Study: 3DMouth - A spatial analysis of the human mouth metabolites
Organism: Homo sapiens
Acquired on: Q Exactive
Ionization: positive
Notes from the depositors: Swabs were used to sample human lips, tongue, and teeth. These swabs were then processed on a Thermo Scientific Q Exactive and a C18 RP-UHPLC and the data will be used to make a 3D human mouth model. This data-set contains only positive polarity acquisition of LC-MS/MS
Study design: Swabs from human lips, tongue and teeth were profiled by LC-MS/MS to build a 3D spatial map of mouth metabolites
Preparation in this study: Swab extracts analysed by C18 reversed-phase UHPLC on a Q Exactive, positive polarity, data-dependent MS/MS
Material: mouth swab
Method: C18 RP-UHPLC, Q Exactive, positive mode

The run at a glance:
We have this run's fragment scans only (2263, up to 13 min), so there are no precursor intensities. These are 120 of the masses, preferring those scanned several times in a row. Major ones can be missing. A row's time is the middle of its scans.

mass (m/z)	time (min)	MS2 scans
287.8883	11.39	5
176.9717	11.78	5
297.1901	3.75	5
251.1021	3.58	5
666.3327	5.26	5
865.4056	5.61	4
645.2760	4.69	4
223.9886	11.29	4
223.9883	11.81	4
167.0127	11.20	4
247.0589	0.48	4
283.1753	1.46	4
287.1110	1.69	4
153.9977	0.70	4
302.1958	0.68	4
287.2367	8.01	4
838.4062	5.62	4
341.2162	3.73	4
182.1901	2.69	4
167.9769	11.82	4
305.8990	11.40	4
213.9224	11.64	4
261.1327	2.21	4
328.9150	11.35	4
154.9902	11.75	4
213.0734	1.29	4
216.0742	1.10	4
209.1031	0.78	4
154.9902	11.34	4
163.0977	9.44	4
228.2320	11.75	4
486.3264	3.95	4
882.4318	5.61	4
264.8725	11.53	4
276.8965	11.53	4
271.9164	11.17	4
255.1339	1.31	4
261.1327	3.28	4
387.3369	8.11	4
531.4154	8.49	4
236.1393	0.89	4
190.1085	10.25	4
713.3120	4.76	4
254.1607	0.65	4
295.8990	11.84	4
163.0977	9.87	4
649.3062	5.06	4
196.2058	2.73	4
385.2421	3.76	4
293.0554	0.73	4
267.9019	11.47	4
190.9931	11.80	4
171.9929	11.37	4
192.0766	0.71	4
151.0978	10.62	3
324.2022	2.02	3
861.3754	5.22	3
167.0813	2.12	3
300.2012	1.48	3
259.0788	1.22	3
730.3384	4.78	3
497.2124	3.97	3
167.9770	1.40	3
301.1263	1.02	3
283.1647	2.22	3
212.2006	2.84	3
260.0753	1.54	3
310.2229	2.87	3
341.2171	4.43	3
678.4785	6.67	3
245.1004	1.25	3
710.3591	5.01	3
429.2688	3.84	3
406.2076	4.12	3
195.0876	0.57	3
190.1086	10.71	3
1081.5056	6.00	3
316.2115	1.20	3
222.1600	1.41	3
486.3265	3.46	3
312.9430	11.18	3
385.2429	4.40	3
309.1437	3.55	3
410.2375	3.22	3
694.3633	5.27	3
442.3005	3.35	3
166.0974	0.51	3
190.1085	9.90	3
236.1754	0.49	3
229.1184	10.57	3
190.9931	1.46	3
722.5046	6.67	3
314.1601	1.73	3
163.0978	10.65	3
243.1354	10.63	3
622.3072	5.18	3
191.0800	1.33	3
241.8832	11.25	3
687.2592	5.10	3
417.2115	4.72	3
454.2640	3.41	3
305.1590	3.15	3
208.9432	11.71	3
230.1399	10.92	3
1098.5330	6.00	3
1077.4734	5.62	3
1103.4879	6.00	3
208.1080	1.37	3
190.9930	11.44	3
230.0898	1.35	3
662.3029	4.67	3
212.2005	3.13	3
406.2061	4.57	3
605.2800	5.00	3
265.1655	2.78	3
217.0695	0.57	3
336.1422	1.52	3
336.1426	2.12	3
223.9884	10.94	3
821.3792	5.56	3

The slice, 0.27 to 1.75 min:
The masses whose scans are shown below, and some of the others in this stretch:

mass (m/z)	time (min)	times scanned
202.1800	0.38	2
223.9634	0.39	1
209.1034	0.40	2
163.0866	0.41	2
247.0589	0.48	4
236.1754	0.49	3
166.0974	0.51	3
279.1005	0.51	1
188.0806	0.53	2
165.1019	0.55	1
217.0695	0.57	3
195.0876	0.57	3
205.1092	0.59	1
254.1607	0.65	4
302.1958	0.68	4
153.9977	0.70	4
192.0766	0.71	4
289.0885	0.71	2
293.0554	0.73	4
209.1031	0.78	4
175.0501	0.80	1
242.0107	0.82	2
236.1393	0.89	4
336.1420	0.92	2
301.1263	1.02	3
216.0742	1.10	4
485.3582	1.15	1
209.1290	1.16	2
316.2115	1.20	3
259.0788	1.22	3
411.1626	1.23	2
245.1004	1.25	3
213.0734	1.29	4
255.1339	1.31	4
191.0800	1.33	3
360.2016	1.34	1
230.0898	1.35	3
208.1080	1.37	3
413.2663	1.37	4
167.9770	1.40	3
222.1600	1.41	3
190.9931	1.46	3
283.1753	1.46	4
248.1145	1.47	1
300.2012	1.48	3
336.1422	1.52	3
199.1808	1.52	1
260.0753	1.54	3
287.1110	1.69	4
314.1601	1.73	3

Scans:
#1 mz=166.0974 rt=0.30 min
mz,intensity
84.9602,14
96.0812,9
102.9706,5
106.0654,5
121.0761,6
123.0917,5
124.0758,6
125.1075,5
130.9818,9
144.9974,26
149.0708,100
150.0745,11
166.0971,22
Ion C8H12N3O+, likely [M+H]+ of C8H11N3O; structure open.
Candidates for C8H11N3O [M+H]+, with the chance of each:
17% (3-amino-4-methylphenyl)urea, Cc1ccc(NC(N)=O)cc1N
3% (5-amino-2-methylphenyl)urea, Cc1ccc(N)cc1NC(N)=O
80% none of these
Peak formulas, by exact mass:
m/z 96.0812 C6H10N+ (C2H2N2O lost)
m/z 106.0654 C7H8N+ (CH4N2O lost)
m/z 121.0761 C7H9N2+ (CH3NO lost)
m/z 123.0917 C7H11N2+ (HNCO lost)
m/z 124.0758 C7H10NO+ (CH2N2 lost)
m/z 149.0708 C8H9N2O+ (NH3 lost)
m/z 166.0971 C8H12N3O+ precursor

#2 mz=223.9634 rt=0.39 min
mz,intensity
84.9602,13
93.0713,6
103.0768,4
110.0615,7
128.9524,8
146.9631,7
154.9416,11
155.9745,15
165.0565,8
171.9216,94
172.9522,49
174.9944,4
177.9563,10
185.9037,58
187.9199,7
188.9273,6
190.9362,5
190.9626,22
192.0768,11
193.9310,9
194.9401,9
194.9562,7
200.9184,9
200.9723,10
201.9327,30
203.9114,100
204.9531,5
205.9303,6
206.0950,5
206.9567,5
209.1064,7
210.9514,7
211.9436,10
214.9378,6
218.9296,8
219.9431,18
Likely inorganic or metal-containing ion.

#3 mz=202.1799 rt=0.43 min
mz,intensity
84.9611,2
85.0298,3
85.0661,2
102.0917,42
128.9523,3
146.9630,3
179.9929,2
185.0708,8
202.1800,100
Composition C11H24NO2+; not identified further.
Candidates for C11H23NO2 [M+H]+, with the chance of each:
11% 4-Hydroxy-1-(2-hydroxyethyl)-2,2,6,6-tetramethylpiperidine, CC1(C)CC(O)CC(C)(C)N1CCO
89% none of these
Peak formulas, by exact mass:
m/z 85.0298 C4H5O2+
m/z 85.0661 C5H9O+
m/z 102.0917 C5H12NO+
m/z 202.1800 C11H24NO2+ precursor

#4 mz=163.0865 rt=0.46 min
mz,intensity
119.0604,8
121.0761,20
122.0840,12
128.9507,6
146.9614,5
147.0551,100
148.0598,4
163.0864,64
Composition C9H11N2O+; not identified further.
Peak formulas, by exact mass:
m/z 119.0604 C7H7N2+ (C2H4O lost)
m/z 121.0761 C7H9N2+ (C2H2O lost)
m/z 147.0551 C8H7N2O+ (CH4 lost)
m/z 163.0864 C9H11N2O+ precursor

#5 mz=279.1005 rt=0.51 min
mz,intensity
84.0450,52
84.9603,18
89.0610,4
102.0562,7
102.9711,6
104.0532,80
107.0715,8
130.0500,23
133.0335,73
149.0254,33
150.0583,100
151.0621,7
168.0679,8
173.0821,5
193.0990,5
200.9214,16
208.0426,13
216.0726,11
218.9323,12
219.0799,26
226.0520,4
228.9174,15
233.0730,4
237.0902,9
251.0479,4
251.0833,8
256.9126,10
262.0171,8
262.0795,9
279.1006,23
Ion C10H19N2O5S+, likely [M+H]+ of C10H18N2O5S; structure open. Likely class: Carboxylic acids and derivatives.
Candidates for C10H18N2O5S [M+H]+, with the chance of each:
11% gamma-Glutamylmethionine, CSCCC(NC(=O)CCC(N)C(=O)O)C(=O)O
89% none of these
Peak formulas, by exact mass:
m/z 84.0450 C4H6NO+
m/z 89.0610 C4H9O2+
m/z 102.0562 C4H8NO2+
m/z 104.0532 C4H10NS+
m/z 107.0715 C4H11O3+
m/z 130.0500 C5H8NO3+
m/z 150.0583 C5H12NO2S+
m/z 173.0821 C8H13O4+
m/z 193.0990 C10H13N2O2+
m/z 208.0426 C10H10NO2S+
m/z 219.0799 C8H15N2O3S+ (C2H4O2 lost)
m/z 226.0520 C10H12NO3S+ (2 H2O + NH3 lost)
m/z 237.0902 C8H17N2O4S+ (C2H2O lost)
m/z 279.1006 C10H19N2O5S+ precursor

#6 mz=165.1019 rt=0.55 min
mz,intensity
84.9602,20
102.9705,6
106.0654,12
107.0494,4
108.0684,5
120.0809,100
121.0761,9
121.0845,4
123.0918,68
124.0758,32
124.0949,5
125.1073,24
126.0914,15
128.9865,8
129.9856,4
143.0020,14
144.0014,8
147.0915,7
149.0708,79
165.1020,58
Composition C9H13N2O+; not identified further.
Peak formulas, by exact mass:
m/z 106.0654 C7H8N+ (C2H5NO lost)
m/z 107.0494 C7H7O+ (C2H6N2 lost)
m/z 120.0809 C8H10N+ (CH3NO lost)
m/z 121.0761 C7H9N2+ (C2H4O lost)
m/z 123.0918 C7H11N2+ (C2H2O lost)
m/z 124.0758 C7H10NO+ (C2H3N lost)
m/z 126.0914 C7H12NO+ (C2HN lost)
m/z 147.0915 C9H11N2+ (H2O lost)
m/z 149.0708 C8H9N2O+ (CH4 lost)
m/z 165.1020 C9H13N2O+ precursor

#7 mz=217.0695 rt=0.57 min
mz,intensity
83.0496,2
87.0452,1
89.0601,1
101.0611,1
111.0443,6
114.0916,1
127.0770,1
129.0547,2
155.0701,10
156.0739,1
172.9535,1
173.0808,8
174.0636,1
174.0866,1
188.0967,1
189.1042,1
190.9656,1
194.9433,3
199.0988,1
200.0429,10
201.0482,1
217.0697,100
Composition C8H10N4NaO2+; not identified further. Another ion of the same compound would help confirm this.
Peak formulas, by exact mass:
m/z 83.0496 C5H7O+
m/z 87.0452 C4H7O2+
m/z 101.0611 C5H9O2+
m/z 111.0443 C6H7O2+
m/z 173.0808 C7H10N4Na+ (CO2 lost)
m/z 174.0636 C7H9N3NaO+ (HNCO lost)
m/z 200.0429 C8H7N3NaO2+ (NH3 lost)
m/z 217.0697 C8H10N4NaO2+ precursor

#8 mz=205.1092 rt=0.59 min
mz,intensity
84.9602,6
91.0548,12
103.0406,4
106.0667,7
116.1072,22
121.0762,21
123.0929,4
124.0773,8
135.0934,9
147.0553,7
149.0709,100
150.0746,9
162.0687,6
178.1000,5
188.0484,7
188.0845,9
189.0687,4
Tentative formulas, best first: C10H13N4O+, score 0.77. Under C10H13N4O+: fragment formulas: 149.0709 C8H9N2O+, 147.0553 C8H7N2O+, 123.0929 C7H11N2+, 121.0762 C7H9N2+, 91.0548 C7H7+.

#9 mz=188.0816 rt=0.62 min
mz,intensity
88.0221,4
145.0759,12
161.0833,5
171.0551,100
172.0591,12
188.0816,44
This mass peaks at the same time as that of scan 1, and the two masses fit one molecule, C8H11N3O, as [M+H]+ there and [M+Na]+ here. Going by this scan only: Ion C10H10N3O+, likely [M+H]+ of C10H9N3O; structure open.
Peak formulas, by exact mass:
m/z 145.0759 C9H9N2+ (HNCO lost)
m/z 171.0551 C10H7N2O+ (NH3 lost)
m/z 188.0816 C10H10N3O+ precursor

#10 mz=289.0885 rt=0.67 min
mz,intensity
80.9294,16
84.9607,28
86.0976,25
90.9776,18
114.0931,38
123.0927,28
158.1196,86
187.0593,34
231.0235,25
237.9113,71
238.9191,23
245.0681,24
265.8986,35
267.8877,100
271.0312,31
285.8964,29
Low-mass fragments fit 123.0927 C7H11N2+, 86.0976 C5H12N+. Possible markers: 86.0976 (leucine or isoleucine immonium).

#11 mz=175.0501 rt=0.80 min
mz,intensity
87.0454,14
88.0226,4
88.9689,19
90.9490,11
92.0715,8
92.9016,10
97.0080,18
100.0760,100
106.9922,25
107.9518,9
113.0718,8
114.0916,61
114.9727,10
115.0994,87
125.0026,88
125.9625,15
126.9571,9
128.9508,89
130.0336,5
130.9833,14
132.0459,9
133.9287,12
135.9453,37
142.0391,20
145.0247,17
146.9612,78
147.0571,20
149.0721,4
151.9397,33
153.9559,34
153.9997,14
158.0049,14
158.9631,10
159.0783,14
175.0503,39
Ion formula probably C9H7N2O2+. Another ion of the same compound would help confirm this. Some main peaks are unassigned, so the spectrum may be mixed.

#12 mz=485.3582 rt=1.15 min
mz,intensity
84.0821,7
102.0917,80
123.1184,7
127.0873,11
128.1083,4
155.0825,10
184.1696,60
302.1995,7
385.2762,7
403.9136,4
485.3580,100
Ion C26H49N2O6+, likely [M+H]+ of C26H48N2O6; structure open. Likely class: Piperidines.
Candidates for C26H48N2O6 [M+H]+, with the chance of each:
49% CC1(C)CC(OC(=O)CCC(=O)OC2CC(C)(C)N(CCO)C(C)(C)C2)CC(C)(C)N1CCO
5% CCON1C(C)(C)CC(OC(=O)CCC(=O)OC2CC(C)(C)N(OCC)C(C)(C)C2)CC1(C)C
46% none of these
Peak formulas, by exact mass:
m/z 84.0821 C5H10N+
m/z 102.0917 C5H12NO+
m/z 127.0873 C6H11N2O+
m/z 128.1083 C7H14NO+
m/z 184.1696 C11H22NO+
m/z 385.2762 C25H37O3+
m/z 485.3580 C26H49N2O6+ precursor

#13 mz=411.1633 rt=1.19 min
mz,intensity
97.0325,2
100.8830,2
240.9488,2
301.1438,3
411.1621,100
Ion formula probably C18H28NaO9+. Another ion of the same compound would help confirm this.

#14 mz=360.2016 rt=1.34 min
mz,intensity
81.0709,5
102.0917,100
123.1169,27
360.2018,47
Ion C17H30NO7+, likely [M+H]+ of C17H29NO7; structure open.
Candidates for C17H29NO7 [M+H]+, with the chance of each:
13% CC1(C)CC(OC(=O)CC(CC(=O)O)C(=O)O)CC(C)(C)N1CCO (in silico)
87% none of these
Peak formulas, by exact mass:
m/z 81.0709 C6H9+
m/z 102.0917 C5H12NO+
m/z 123.1169 C9H15+
m/z 360.2018 C17H30NO7+ precursor

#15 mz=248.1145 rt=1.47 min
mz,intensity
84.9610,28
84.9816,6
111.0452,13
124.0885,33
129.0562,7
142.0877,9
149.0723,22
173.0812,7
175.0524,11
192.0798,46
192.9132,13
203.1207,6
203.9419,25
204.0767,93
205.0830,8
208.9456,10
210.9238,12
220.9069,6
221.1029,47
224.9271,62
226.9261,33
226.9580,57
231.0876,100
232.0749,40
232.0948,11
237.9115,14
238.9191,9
Neutral losses: NH3 to 231.0876, HCN to 221.1029. Low-mass fragments fit 142.0877 C7H12NO2+, 111.0452 C6H7O2+.

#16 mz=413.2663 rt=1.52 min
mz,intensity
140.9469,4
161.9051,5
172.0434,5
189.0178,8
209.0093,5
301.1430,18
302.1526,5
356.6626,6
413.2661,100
Tentatively Diisooctyl phthalate, CC(C)CCCCCOC(=O)c1ccccc1C(=O)OCCCCCC(C)C or a related isomer (C24H38O4, [M+Na]+).

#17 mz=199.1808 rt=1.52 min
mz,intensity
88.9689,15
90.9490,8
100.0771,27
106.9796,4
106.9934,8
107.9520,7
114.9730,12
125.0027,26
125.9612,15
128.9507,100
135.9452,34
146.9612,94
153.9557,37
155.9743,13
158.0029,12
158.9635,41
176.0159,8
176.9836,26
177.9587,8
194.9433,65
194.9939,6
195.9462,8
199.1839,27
Ion formula probably C11H23N2O+. The call may need more than this one scan. Some main peaks are unassigned, so the spectrum may be mixed.

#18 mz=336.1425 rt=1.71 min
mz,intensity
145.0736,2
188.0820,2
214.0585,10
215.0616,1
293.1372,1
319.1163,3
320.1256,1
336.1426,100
Ion C16H19N5NaO2+, likely [M+Na]+ of C16H19N5O2; structure open.
Peak formulas, by exact mass:
m/z 145.0736 C7H10N2Na+
m/z 188.0820 C10H10N3O+
m/z 214.0585 C9H9N3NaO2+
m/z 293.1372 C15H18N4NaO+ (HNCO lost)
m/z 319.1163 C16H16N4NaO2+ (NH3 lost)
m/z 336.1426 C16H19N5NaO2+ precursor

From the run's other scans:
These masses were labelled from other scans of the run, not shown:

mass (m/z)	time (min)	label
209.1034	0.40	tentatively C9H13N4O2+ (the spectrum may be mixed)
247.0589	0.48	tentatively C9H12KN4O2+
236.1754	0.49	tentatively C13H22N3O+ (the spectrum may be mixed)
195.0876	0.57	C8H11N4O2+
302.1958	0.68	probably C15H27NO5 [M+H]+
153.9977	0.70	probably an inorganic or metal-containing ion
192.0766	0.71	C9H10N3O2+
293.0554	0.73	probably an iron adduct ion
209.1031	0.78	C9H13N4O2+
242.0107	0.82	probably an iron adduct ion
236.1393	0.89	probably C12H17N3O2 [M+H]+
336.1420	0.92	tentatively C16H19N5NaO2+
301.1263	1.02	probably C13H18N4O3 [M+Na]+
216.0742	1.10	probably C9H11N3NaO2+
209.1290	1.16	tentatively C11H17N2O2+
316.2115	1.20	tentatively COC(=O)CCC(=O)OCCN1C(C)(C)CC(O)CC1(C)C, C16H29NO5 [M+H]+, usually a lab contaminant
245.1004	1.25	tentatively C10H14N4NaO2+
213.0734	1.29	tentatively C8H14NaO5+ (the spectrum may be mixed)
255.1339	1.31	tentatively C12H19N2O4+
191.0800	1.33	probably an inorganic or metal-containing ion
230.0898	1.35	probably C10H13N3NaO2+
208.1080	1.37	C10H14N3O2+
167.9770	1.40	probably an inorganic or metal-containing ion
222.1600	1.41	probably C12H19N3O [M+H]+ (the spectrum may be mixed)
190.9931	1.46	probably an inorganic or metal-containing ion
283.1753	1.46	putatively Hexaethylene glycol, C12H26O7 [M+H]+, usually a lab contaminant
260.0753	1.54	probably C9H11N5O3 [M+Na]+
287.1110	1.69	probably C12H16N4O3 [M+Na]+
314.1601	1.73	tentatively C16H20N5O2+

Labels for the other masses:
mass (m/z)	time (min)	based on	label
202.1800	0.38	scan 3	C11H24NO2+
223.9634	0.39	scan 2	probably an inorganic or metal-containing ion
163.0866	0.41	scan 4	C9H11N2O+
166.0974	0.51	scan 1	probably C8H11N3O [M+H]+
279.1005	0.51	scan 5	probably C10H18N2O5S [M+H]+
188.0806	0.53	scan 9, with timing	probably C10H9N3O [M+H]+, though it may just be [M+Na]+ of the molecule that gives 166.0974 (C8H11N3O)
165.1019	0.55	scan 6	C9H13N2O+
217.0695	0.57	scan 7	probably C8H10N4NaO2+
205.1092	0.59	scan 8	not assigned
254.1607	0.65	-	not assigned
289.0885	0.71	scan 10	not assigned
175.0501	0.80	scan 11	tentatively C9H7N2O2+ (the spectrum may be mixed)
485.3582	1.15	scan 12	probably C26H48N2O6 [M+H]+
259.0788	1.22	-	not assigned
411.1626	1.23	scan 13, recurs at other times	tentatively C18H28NaO9+ (perhaps background, or a peak's tail)
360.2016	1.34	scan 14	probably C17H29NO7 [M+H]+
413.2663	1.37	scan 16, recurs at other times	tentatively Diisooctyl phthalate or an isomer, C24H38O4 [M+Na]+, usually a lab contaminant (perhaps background, or a peak's tail)
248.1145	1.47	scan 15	not assigned
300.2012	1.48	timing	probably [M+NH4]+ of the molecule that gives 283.1753 (putatively Hexaethylene glycol), usually a lab contaminant
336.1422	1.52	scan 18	probably C16H19N5O2 [M+Na]+
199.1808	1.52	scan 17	tentatively C11H23N2O+ (the spectrum may be mixed)

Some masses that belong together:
- At 1.46 min, 2 masses probably come from one molecule, putatively Hexaethylene glycol (C12H26O7), usually a lab contaminant: 283.1753 [M+H]+ and 300.2012 [M+NH4]+.